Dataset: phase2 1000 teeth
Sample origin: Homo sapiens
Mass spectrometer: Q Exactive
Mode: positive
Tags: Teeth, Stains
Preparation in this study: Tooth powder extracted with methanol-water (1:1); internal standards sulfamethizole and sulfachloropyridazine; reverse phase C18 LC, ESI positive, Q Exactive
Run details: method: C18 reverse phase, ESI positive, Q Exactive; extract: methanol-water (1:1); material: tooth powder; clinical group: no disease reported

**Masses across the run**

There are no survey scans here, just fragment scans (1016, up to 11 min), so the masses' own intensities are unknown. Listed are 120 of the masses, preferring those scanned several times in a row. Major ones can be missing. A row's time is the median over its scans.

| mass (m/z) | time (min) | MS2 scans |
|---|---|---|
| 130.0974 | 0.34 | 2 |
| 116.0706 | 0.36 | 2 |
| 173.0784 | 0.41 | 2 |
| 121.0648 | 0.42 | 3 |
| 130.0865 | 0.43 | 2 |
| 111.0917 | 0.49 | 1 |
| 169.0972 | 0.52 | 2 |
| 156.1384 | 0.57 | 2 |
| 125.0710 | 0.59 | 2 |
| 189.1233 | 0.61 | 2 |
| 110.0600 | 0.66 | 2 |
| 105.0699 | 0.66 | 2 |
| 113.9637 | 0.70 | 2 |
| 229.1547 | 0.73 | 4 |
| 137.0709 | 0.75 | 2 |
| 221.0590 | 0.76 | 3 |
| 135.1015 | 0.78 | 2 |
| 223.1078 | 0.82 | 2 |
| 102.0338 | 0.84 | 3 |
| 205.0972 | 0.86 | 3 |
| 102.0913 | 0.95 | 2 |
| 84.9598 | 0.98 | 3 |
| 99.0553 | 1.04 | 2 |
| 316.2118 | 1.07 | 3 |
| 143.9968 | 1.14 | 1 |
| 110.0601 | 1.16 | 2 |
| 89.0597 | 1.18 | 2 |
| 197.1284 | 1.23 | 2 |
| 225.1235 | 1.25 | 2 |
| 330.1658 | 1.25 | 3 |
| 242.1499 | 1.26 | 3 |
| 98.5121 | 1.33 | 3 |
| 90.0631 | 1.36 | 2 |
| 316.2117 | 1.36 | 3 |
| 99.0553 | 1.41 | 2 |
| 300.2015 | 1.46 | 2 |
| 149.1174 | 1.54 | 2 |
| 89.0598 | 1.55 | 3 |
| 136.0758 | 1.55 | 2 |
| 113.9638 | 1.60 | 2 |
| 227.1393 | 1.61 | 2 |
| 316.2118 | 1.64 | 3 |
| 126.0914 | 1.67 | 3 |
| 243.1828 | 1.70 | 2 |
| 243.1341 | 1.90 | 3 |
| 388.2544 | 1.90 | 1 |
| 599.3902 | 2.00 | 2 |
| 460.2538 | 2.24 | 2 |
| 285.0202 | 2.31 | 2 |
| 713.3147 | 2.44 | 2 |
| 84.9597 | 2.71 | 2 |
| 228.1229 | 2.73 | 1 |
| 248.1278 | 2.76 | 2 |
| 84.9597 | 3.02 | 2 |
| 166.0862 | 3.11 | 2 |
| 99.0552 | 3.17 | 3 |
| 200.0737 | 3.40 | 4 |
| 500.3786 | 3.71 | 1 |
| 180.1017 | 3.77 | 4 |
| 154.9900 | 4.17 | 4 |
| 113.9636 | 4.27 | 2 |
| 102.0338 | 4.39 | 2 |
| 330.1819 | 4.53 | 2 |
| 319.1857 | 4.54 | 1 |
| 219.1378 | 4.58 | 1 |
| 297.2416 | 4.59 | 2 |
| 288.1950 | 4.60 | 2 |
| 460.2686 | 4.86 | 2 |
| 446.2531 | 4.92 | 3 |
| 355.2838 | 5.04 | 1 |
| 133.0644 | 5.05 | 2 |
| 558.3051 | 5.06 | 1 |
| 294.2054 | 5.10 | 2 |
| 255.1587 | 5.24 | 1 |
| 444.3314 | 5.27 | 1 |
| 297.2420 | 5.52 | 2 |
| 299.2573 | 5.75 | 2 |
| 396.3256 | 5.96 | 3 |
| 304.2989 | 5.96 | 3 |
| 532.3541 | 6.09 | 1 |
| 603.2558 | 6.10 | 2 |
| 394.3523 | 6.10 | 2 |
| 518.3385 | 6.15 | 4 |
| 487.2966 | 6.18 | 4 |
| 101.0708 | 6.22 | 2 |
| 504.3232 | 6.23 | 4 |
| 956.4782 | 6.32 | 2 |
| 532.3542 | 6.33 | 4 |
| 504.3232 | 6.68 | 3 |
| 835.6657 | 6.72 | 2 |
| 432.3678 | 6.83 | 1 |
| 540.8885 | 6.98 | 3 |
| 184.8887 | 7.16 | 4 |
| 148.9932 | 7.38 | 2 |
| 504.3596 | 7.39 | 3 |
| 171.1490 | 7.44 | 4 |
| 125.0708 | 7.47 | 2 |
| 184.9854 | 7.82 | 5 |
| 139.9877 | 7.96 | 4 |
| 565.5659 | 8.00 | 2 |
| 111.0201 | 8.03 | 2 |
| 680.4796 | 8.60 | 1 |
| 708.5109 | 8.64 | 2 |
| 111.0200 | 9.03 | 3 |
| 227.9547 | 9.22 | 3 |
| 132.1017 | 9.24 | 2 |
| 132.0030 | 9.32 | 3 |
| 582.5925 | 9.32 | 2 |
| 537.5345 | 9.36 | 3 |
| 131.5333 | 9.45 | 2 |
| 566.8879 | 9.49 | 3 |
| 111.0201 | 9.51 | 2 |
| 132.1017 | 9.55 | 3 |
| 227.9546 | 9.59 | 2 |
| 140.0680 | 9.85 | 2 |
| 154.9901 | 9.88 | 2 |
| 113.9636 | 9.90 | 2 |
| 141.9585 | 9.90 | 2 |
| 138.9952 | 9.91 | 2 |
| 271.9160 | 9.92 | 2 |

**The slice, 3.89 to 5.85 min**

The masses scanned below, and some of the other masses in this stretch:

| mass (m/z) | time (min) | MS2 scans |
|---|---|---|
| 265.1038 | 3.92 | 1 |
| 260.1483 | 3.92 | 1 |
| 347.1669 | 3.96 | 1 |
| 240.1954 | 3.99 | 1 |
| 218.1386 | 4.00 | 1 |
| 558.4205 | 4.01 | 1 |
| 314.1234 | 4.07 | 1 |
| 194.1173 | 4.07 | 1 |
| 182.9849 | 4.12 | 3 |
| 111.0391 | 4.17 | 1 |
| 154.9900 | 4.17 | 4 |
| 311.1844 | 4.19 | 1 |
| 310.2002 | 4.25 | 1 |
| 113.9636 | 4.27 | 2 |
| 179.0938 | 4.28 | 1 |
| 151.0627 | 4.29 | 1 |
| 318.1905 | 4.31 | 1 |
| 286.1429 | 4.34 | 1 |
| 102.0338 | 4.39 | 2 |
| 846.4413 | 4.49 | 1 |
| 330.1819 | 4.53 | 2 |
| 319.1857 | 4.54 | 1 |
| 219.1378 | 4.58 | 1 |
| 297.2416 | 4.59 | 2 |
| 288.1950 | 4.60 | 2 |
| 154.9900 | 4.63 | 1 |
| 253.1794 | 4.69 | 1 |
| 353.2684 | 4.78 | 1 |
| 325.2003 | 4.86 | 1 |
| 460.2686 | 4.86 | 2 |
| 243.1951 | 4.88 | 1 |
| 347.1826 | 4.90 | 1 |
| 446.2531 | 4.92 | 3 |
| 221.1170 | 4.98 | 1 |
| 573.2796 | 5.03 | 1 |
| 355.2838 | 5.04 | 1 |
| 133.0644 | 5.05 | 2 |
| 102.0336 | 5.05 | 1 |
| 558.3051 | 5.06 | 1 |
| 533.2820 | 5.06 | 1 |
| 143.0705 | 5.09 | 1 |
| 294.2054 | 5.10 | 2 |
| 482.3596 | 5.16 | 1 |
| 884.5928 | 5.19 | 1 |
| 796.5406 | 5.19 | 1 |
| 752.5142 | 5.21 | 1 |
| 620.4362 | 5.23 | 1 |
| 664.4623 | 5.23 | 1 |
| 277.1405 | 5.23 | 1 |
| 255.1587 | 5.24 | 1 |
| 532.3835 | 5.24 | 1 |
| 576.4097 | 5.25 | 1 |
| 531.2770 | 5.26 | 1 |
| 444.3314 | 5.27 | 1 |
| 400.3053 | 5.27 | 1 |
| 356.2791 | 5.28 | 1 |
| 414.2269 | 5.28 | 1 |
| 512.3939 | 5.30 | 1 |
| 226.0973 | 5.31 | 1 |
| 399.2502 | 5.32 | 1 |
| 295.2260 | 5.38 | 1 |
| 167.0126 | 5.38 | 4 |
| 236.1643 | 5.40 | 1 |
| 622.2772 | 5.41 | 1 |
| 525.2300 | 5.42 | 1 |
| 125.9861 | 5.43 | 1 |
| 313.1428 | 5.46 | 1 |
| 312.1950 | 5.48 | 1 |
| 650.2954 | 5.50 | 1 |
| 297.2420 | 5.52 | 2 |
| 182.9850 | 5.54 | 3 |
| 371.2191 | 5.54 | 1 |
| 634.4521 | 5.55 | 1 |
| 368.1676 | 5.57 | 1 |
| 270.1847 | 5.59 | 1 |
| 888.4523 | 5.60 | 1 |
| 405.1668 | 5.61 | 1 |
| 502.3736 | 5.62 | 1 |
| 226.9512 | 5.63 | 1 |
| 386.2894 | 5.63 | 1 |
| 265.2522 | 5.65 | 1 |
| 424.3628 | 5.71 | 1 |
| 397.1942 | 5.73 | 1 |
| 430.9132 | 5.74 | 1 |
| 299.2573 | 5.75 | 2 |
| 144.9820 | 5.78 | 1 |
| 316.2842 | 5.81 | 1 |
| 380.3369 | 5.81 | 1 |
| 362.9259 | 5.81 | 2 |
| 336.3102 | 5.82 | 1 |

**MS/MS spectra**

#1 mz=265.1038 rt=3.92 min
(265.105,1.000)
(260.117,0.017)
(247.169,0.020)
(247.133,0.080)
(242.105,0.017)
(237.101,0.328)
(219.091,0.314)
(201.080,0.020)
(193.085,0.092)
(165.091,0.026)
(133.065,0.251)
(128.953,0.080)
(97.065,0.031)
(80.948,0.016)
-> Best ion formula, uncertain: C12H18NaO5+. Another ion of the same compound would help confirm this.

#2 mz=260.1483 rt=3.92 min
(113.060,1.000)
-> Best ion formula, uncertain: C12H22NO5+. Confidence 0.81.
Peaks:
  113.060 C6H9O2+
Chance of each structure for C12H18O5 [M+NH4]+:
  C=C(C)C(=O)OCCOCCOC(=O)C(=C)C 0.14
  not listed 0.86

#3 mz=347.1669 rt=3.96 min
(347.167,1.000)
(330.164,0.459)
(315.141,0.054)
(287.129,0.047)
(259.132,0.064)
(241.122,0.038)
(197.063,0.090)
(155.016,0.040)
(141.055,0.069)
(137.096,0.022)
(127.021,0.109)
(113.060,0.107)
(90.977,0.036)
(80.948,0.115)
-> Tentative formulas, best first: C20H27O3S+ 0.20. Neutral losses: CH4O to 315.141.

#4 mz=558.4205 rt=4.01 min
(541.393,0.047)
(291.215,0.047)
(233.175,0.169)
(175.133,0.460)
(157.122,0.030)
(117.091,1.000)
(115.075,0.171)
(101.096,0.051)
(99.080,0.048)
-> [M+NH4]+ of C27H56O10; best candidate, uncertain: PPG (9), CC(O)COC(C)COC(C)COC(C)COC(C)COC(C)COC(C)COC(C)COC(C)CO. Confidence 0.67. Class: Organooxygen compounds.
Peaks:
  541.393 C27H57O10+ (NH3 lost)
  291.215 C15H31O5+
  233.175 C12H25O4+
  175.133 C9H19O3+
  117.091 C6H13O2+
  115.075 C6H11O2+
  101.096 C6H13O+
  99.080 C6H11O+
Chance of each structure for C27H56O10 [M+NH4]+:
  PPG (9), CC(O)COC(C)COC(C)COC(C)COC(C)COC(C)COC(C)COC(C)COC(C)CO 0.67
  not listed 0.33

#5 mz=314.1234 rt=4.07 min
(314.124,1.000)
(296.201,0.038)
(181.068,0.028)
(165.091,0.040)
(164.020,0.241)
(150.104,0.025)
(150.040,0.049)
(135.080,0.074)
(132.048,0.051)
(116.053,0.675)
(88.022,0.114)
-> Tentative formulas, best first: C15H24NO2S2+ 0.68. The first would be C15H23NO2S2 as [M+H]+. If C15H24NO2S2+: peaks explained: 181.068 C10H13OS+, 165.091 C10H13O2+, 164.020 C5H10NOS2+, 150.040 C5H12NS2+, 135.080 C9H11O+, 132.048 C5H10NOS+, 116.053 C5H10NS+, 88.022 C3H6NS+.

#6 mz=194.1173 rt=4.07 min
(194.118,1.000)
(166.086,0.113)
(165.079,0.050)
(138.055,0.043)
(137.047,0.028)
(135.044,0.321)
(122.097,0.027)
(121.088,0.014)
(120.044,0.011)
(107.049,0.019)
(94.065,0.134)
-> Likely formula C11H15NO2 ([M+H]+, ion C11H16NO2+). Confidence 0.95. Class: Benzene and substituted derivatives.
Peaks:
  194.118 C11H16NO2+ precursor
  166.086 C9H12NO2+ (C2H4 lost)
  165.079 C9H11NO2+•
  138.055 C7H8NO2+ (C4H8 lost)
  135.044 C8H7O2+ (C3H9N lost)
  122.097 C8H12N+ (C3H4O2 lost)
  107.049 C7H7O+ (C4H9NO lost)
  94.065 C6H8N+
Chance of each structure for C11H15NO2 [M+H]+:
  Ethyl 4-(ethylamino)benzoate, CCNc1ccc(C(=O)OCC)cc1 0.13
  not listed 0.87

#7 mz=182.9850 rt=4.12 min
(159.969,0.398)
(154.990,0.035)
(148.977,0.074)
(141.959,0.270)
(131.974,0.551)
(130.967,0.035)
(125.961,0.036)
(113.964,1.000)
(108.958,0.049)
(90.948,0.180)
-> Reads as iron adduct ion (FeC5H7N2O2+). Confidence 0.91.

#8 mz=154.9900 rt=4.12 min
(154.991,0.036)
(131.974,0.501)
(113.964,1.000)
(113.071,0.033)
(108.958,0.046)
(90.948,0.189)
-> Reads as inorganic or metal-containing ion. Confidence 0.80.

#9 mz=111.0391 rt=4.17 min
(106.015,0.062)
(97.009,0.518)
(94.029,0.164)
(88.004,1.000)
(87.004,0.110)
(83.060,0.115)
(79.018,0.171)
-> Unassigned.

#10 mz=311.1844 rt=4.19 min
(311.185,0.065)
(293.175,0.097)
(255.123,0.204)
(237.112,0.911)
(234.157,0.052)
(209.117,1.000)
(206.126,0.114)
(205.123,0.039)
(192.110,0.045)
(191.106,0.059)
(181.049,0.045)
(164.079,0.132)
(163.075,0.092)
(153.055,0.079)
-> Likely formula C17H26O5 ([M+H]+, ion C17H27O5+). Confidence 0.82.
Peaks:
  311.185 C17H27O5+ precursor
  293.175 C17H25O4+ (H2O lost)
  255.123 C13H19O5+ (C4H8 lost)
  237.112 C13H17O4+ (C4H10O lost)
  209.117 C12H17O3+
  191.106 C12H15O2+
  181.049 C9H9O4+
  163.075 C10H11O2+
  153.055 C8H9O3+

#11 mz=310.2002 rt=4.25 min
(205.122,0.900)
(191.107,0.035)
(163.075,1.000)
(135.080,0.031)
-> Best ion formula, uncertain: C17H28NO4+. Another ion of the same compound would help confirm this. Confidence 0.74.
Peaks:
  205.122 C13H17O2+
  163.075 C10H11O2+

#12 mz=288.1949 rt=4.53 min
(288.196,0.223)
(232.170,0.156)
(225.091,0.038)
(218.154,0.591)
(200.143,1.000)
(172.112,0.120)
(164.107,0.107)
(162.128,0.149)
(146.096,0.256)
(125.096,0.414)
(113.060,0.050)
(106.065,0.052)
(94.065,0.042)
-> Composition C18H26NO2+; not identified further. Confidence 0.99.
Peaks:
  288.196 C18H26NO2+ precursor
  232.170 C15H22NO+ (C3H4O lost)
  218.154 C14H20NO+ (C4H6O lost)
  200.143 C14H18N+ (C4H8O2 lost)
  172.112 C12H14N+
  164.107 C10H14NO+
  162.128 C11H16N+
  146.096 C10H12N+
  125.096 C8H13O+
  113.060 C6H9O2+
  106.065 C7H8N+
  94.065 C6H8N+

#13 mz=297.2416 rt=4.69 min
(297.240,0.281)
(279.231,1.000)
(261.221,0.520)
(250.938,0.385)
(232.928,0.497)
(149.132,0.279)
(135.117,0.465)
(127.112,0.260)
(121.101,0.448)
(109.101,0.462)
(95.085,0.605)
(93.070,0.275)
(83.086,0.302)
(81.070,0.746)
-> Composition C18H33O3+; not identified further. Confidence 1.00.
Peaks:
  297.240 C18H33O3+ precursor
  279.231 C18H31O2+ (H2O lost)
  261.221 C18H29O+ (2 H2O lost)
  149.132 C11H17+
  135.117 C10H15+
  127.112 C8H15O+
  121.101 C9H13+
  109.101 C8H13+
  95.085 C7H11+
  93.070 C7H9+
  83.086 C6H11+
  81.070 C6H9+

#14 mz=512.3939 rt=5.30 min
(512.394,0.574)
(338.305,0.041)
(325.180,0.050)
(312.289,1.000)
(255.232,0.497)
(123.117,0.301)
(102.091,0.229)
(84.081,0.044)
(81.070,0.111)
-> Likely formula C29H53NO6 ([M+H]+, ion C29H54NO6+). Confidence 0.77.
Peaks:
  512.394 C29H54NO6+ precursor
  338.305 C21H40NO2+
  312.289 C19H38NO2+
  255.232 C16H31O2+
  123.117 C9H15+
  102.091 C5H12NO+
  84.081 C5H10N+
  81.070 C6H9+
Chance of each structure for C29H53NO6 [M+H]+:
  CCCCCCCCCCCCCC(=O)OCCN1C(C)(C)CC(OC(=O)CCC(=O)O)CC1(C)C (in silico) 0.17
  not listed 0.83

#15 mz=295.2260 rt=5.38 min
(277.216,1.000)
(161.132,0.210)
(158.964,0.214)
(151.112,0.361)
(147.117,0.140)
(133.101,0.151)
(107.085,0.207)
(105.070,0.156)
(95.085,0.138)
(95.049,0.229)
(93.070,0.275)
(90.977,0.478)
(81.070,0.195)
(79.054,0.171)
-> Probably FA 18:3;O, C18H30O3, as [M+H]+. Confidence 0.74.
Peaks:
  277.216 C18H29O2+ (H2O lost)
  161.132 C12H17+
  151.112 C10H15O+
  147.117 C11H15+
  133.101 C10H13+
  107.085 C8H11+
  105.070 C8H9+
  95.085 C7H11+
  95.049 C6H7O+
  93.070 C7H9+
  81.070 C6H9+
  79.054 C6H7+

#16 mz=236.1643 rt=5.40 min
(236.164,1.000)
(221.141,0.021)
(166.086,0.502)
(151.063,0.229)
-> [M+H]+ of C14H21NO2; best candidate, uncertain: Padimate A, CCCCCOC(=O)c1ccc(N(C)C)cc1. Confidence 0.63. Class: Benzene and substituted derivatives.
Peaks:
  236.164 C14H22NO2+ precursor
  166.086 C9H12NO2+ (C5H10 lost)
  151.063 C8H9NO2+•
Chance of each structure for C14H21NO2 [M+H]+:
  Padimate A, CCCCCOC(=O)c1ccc(N(C)C)cc1 0.78
  3-methylbutyl 3-(dimethylamino)benzoate, CC(C)CCOC(=O)c1cccc(N(C)C)c1 0.04
  not listed 0.18

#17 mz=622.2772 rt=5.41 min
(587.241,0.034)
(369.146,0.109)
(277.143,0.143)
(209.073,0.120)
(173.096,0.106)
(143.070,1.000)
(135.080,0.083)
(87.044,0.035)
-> Likely formula C32H41ClO9 ([M+NH4]+, ion C32H45ClNO9+). Confidence 0.89. Class: Benzene and substituted derivatives.
Peaks:
  369.146 C19H26ClO5+
  277.143 C16H21O4+
  209.073 C12H14ClO+
  173.096 C12H13O+
  143.070 C7H11O3+
  135.080 C9H11O+
Chance of each structure for C32H41ClO9 [M+NH4]+:
  C=C(C)C(=O)OCC(O)COc1ccc(C(C)(C)c2ccc(OCC(CCl)OCC(O)COC(=O)C(=C)C)cc2)cc1 (in silico) 0.12
  not listed 0.88

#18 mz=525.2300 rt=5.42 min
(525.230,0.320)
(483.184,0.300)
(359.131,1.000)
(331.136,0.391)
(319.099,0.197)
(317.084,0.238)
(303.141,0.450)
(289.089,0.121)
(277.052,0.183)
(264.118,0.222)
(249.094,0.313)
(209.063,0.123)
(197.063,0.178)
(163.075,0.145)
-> Tentative formulas, best first: C30H37O6S+ 0.26. Neutral losses: C3H6 to 483.184.

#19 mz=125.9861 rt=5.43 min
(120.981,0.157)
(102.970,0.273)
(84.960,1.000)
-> Reads as calcium adduct ion (CaC3H4NO2+). Confidence 0.65.

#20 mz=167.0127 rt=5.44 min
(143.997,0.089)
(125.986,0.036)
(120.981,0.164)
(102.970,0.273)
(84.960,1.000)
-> Reads as inorganic or metal-containing ion. Confidence 0.80.

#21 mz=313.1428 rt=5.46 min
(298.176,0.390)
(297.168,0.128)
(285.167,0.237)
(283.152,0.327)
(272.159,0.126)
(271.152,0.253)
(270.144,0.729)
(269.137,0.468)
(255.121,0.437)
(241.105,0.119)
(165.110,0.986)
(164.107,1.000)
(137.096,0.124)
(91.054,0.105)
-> Best ion formula, uncertain: C19H21O4+. This scan alone may not settle the call.

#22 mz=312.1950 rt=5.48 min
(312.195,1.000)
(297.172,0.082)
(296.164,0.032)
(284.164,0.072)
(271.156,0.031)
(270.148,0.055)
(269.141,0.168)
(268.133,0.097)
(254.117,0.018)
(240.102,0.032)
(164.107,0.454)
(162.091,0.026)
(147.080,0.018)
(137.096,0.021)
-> [M+H]+ of C20H25NO2; a weak lead is CC1=CC(=O)C(C(C)C)=CC1=Nc1cc(C(C)C)c(O)cc1C or something close to it. Confidence 0.51.
Peaks:
  312.195 C20H26NO2+ precursor
  297.172 C19H23NO2+•
  296.164 C19H22NO2+ (CH4 lost)
  284.164 C18H22NO2+ (C2H4 lost)
  270.148 C17H20NO2+ (C3H6 lost)
  269.141 C17H19NO2+•
  268.133 C17H18NO2+ (C3H8 lost)
  240.102 C15H14NO2+ (C5H12 lost)
  164.107 C10H14NO+
  162.091 C10H12NO+
  137.096 C9H13O+
Chance of each structure for C20H25NO2 [M+H]+:
  CC1=CC(=O)C(C(C)C)=CC1=Nc1cc(C(C)C)c(O)cc1C 0.41
  not listed 0.59

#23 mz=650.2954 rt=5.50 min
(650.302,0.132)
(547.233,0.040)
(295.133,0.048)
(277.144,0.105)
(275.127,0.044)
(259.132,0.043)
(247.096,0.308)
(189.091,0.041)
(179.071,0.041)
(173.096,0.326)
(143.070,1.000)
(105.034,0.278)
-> Likely formula C36H40O10 ([M+NH4]+, ion C36H44NO10+). Confidence 0.74. Class: Benzene and substituted derivatives.
Peaks:
  650.302 C36H44NO10+ precursor
  547.233 C32H35O8+
  295.133 C19H19O3+
  277.144 C16H21O4+
  275.127 C16H19O4+
  259.132 C16H19O3+
  247.096 C14H15O4+
  189.091 C12H13O2+
  179.071 C10H11O3+
  173.096 C12H13O+
  143.070 C7H11O3+
  105.034 C7H5O+

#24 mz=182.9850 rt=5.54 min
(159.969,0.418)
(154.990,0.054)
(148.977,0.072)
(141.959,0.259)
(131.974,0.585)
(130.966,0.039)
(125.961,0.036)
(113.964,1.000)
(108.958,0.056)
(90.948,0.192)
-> Reads as iron adduct ion (FeC5H7N2O2+). Confidence 0.91.

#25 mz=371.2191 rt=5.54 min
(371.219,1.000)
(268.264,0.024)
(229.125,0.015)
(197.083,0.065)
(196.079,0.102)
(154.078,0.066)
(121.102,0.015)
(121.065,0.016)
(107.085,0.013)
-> Tentative formulas, best first: C19H35N2OS2+ 0.35. Low-mass fragments fit 121.102 C9H13+, 107.085 C8H11+.

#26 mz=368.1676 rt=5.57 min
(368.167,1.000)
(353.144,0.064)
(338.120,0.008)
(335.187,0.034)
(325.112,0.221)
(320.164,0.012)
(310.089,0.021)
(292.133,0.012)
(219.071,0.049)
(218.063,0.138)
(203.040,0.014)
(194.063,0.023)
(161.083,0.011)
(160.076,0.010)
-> Likely formula C22H25NO2S ([M+H]+, ion C22H26NO2S+). Confidence 0.81.
Peaks:
  368.167 C22H26NO2S+ precursor
  353.144 C21H23NO2S+•
  335.187 C22H25NO2+•
  325.112 C19H19NO2S+•
  320.164 C21H22NO2+ (CH4S lost)
  310.089 C18H16NO2S+ (C4H10 lost)
  292.133 C19H18NO2+ (C3H8S lost)
  219.071 C12H13NOS+•
  218.063 C12H12NOS+
  194.063 C10H12NOS+
  160.076 C10H10NO+

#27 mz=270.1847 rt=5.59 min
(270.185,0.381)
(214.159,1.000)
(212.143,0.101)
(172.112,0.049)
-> Likely formula C18H23NO ([M+H]+, ion C18H24NO+). Confidence 0.88.
Peaks:
  270.185 C18H24NO+ precursor
  214.159 C15H20N+ (C3H4O lost)
  212.143 C15H18N+ (C3H6O lost)
  172.112 C12H14N+ (C6H10O lost)

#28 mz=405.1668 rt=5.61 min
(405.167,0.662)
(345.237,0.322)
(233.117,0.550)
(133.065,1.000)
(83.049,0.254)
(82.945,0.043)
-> Best ion formula, uncertain: C23H26NaO5+. This scan alone may not settle the call. Confidence 0.69.
Peaks:
  405.167 C23H26NaO5+ precursor
  233.117 C14H17O3+
  133.065 C9H9O+
  83.049 C5H7O+
Chance of each structure for C23H26O5 [M+Na]+:
  COc1ccc(C2CC(=O)c3c(OC)cc(OC)c(CC=C(C)C)c3O2)cc1 0.13
  not listed 0.87

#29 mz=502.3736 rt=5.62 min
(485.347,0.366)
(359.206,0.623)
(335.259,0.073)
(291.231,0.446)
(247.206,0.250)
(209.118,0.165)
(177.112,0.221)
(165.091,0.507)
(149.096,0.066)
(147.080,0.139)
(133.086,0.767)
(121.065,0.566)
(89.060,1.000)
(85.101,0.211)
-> Likely formula C27H48O7 ([M+NH4]+, ion C27H52NO7+). Confidence 1.00.
Peaks:
  485.347 C27H49O7+ (NH3 lost)
  359.206 C18H31O7+
  247.206 C17H27O+
  209.118 C12H17O3+
  165.091 C10H13O2+
  149.096 C10H13O+
  147.080 C10H11O+
  121.065 C8H9O+
  85.101 C6H13+
Chance of each structure for C27H48O7 [M+NH4]+:
  CCCCCCC(C)(C)c1ccc(OCCOCCOCCOCCOCCOCCO)cc1 0.21
  CCCCCCCCCc1ccc(OCCOCCOCCOCCOCCOCCO)cc1 0.14
  not listed 0.65

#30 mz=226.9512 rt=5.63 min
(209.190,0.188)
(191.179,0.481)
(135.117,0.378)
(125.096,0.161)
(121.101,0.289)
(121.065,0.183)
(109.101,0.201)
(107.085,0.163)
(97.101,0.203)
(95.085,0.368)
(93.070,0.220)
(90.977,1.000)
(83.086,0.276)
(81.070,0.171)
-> Reads as salt cluster ion. Confidence 0.94.

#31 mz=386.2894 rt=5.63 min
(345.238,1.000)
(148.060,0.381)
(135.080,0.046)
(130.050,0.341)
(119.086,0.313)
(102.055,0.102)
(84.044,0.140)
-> [M+H]+ of C21H39NO5; a weak lead is N-Palmitoyl glutamic acid, CCCCCCCCCCCCCCCC(=O)NC(CCC(=O)O)C(=O)O or something close to it. Confidence 0.65. Class: Carboxylic acids and derivatives.
Peaks:
  148.060 C5H10NO4+
  135.080 C9H11O+
  130.050 C5H8NO3+
  119.086 C9H11+
  102.055 C4H8NO2+
  84.044 C4H6NO+

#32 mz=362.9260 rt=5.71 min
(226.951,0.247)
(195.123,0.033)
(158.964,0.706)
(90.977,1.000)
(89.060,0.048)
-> Reads as salt cluster ion. Confidence 0.94.

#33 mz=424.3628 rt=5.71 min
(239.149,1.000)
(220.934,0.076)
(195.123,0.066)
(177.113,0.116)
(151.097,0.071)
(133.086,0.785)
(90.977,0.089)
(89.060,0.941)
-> [M+NH4]+ of C22H46O6; probably Laureth-5, CCCCCCCCCCCCOCCOCCOCCOCCOCCO or a near isomer. Confidence 0.78. Class: Organooxygen compounds.
Peaks:
  239.149 C10H23O6+
  195.123 C8H19O5+
  151.097 C6H15O4+
Chance of each structure for C22H46O6 [M+NH4]+:
  Laureth-5, CCCCCCCCCCCCOCCOCCOCCOCCOCCO 0.49
  CCCCCCCCCCC(C)OCCOCCOCCOCCOCCO 0.17
  CCCCCCCCCC(CC)OCCOCCOCCOCCOCCO 0.09
  CCCCCCCC(CCCC)OCCOCCOCCOCCOCCO 0.04
  not listed 0.21

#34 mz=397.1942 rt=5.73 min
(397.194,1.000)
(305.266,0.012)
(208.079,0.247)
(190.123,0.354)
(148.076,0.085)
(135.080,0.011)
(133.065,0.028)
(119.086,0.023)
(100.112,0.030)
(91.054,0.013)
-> Best ion formula, uncertain: C23H29N2O2S+. This scan alone may not settle the call. Confidence 0.75.
Peaks:
  397.194 C23H29N2O2S+ precursor
  208.079 C11H14NOS+
  190.123 C12H16NO+
  148.076 C9H10NO+
  133.065 C9H9O+
  119.086 C9H11+
  100.112 C6H14N+
Chance of each structure for C23H28N2O2S [M+H]+:
  Cc1cccc(C)c1NC(=O)CCCSCC(=O)Nc1ccc2c(c1)CCC2 0.19
  not listed 0.81

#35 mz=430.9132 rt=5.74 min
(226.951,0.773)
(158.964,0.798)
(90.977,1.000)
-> Reads as salt cluster ion. Confidence 0.84.

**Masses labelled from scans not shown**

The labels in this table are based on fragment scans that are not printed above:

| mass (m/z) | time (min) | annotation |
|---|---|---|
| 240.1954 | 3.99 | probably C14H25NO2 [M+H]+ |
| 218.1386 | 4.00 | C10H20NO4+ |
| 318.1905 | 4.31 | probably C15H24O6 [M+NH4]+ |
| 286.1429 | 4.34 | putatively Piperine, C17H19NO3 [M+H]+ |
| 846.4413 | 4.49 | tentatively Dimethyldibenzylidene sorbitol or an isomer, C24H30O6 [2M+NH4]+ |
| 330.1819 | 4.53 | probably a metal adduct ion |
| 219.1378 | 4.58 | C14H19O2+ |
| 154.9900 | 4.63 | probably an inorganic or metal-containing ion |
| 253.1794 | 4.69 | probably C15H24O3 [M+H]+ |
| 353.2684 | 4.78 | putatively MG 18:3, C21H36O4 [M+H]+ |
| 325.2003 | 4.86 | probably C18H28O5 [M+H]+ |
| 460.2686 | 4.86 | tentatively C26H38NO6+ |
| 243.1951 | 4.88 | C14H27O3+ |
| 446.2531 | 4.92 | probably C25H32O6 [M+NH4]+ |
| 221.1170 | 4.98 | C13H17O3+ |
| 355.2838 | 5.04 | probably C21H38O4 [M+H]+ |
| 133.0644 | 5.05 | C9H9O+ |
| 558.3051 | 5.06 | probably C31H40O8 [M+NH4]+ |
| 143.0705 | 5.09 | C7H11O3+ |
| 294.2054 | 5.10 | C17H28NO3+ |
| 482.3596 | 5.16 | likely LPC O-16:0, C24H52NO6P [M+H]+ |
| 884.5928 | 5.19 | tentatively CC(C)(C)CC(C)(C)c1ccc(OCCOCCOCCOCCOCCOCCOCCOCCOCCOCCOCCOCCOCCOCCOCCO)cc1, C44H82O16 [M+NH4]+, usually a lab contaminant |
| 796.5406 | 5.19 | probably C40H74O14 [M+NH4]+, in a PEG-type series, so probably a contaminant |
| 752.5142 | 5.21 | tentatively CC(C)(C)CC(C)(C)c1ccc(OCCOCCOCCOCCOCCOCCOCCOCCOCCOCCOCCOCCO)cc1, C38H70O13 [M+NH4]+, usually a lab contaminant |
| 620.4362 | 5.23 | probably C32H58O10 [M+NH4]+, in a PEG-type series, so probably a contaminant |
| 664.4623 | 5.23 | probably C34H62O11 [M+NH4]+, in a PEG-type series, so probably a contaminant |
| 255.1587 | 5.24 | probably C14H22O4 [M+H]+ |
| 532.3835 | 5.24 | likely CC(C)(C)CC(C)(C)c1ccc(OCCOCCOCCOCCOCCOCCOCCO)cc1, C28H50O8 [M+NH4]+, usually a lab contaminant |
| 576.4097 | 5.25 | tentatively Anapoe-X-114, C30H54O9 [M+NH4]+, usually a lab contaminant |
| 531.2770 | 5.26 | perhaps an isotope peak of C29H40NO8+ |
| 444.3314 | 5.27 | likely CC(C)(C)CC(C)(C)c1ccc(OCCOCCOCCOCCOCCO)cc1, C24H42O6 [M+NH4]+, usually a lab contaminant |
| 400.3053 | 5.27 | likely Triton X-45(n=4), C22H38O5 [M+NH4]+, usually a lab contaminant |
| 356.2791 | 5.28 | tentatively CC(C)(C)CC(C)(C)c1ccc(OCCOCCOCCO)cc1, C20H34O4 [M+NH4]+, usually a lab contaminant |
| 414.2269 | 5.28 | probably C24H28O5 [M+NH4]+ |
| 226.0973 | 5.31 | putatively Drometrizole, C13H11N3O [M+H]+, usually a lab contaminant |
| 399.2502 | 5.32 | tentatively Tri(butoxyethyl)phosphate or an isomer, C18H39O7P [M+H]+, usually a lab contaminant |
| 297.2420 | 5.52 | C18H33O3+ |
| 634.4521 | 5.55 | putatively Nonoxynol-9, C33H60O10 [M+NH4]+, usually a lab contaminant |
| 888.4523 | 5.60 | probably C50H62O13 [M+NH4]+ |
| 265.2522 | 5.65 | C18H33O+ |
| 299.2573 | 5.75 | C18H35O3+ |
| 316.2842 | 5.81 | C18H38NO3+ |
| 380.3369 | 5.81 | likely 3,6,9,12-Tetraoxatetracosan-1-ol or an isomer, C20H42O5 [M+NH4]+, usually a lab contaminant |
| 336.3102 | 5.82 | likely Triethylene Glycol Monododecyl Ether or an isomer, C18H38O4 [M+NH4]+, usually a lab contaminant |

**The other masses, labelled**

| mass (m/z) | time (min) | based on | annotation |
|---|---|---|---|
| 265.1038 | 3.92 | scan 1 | tentatively C12H18NaO5+ |
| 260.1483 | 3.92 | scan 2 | tentatively C12H22NO5+ |
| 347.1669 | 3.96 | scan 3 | unlabelled |
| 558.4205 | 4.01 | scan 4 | tentatively PPG (9), C27H56O10 [M+NH4]+, usually a lab contaminant |
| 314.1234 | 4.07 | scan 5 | unlabelled |
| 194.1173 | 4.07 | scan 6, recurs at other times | probably C11H15NO2 [M+H]+ (perhaps background, or a peak's tail) |
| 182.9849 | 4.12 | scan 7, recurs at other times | probably an iron adduct ion (perhaps background, or a peak's tail) |
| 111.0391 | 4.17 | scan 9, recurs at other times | unlabelled (perhaps background, or a peak's tail) |
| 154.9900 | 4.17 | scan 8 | probably an inorganic or metal-containing ion |
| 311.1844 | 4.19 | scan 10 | probably C17H26O5 [M+H]+ |
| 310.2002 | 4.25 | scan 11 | tentatively C17H28NO4+ |
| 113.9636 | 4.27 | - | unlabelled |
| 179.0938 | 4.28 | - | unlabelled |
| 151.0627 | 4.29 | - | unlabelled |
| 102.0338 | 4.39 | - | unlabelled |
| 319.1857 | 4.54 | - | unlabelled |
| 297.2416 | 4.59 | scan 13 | C18H33O3+ |
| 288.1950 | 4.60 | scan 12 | C18H26NO2+ |
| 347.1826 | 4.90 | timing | probably [M+Na]+ of the molecule that gives 325.2003 (C18H28O5) |
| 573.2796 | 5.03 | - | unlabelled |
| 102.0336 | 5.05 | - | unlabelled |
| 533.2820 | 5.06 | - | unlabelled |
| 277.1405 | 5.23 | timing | probably [M+Na]+ of the molecule that gives 255.1587 (C14H22O4) |
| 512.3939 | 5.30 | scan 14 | probably C29H53NO6 [M+H]+ |
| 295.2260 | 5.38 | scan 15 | likely FA 18:3;O, C18H30O3 [M+H]+ |
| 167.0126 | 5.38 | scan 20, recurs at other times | probably an inorganic or metal-containing ion (perhaps background, or a peak's tail) |
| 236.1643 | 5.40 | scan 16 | tentatively Padimate A, C14H21NO2 [M+H]+ |
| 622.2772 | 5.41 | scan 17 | probably C32H41ClO9 [M+NH4]+ |
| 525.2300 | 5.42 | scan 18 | unlabelled |
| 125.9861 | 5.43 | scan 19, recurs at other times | probably a calcium adduct ion (perhaps background, or a peak's tail) |
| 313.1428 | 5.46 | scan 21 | tentatively C19H21O4+ |
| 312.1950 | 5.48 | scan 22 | tentatively CC1=CC(=O)C(C(C)C)=CC1=Nc1cc(C(C)C)c(O)cc1C or an isomer, C20H25NO2 [M+H]+ |
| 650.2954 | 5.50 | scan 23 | probably C36H40O10 [M+NH4]+ |
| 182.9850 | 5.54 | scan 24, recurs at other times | probably an iron adduct ion (perhaps background, or a peak's tail) |
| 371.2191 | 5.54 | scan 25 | unlabelled |
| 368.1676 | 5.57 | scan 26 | probably C22H25NO2S [M+H]+ |
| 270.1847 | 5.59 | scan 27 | probably C18H23NO [M+H]+ |
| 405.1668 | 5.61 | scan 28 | tentatively C23H26NaO5+ |
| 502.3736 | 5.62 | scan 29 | probably C27H48O7 [M+NH4]+ |
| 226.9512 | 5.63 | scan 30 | probably a salt cluster ion |
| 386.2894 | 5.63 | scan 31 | tentatively N-Palmitoyl glutamic acid or an isomer, C21H39NO5 [M+H]+ |
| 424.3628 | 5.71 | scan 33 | likely Laureth-5 or an isomer, C22H46O6 [M+NH4]+, usually a lab contaminant |
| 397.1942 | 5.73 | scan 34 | tentatively C23H29N2O2S+ |
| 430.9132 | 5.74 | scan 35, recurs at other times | probably a salt cluster ion (perhaps background, or a peak's tail) |
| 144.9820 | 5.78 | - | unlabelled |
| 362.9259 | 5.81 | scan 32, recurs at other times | probably a salt cluster ion (perhaps background, or a peak's tail) |

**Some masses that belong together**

- At 4.86 min, 2 masses probably come from one molecule, C18H28O5: 325.2003 [M+H]+ and 347.1826 [M+Na]+.
- At 5.24 min, 2 masses probably come from one molecule, C14H22O4: 255.1587 [M+H]+ and 277.1405 [M+Na]+.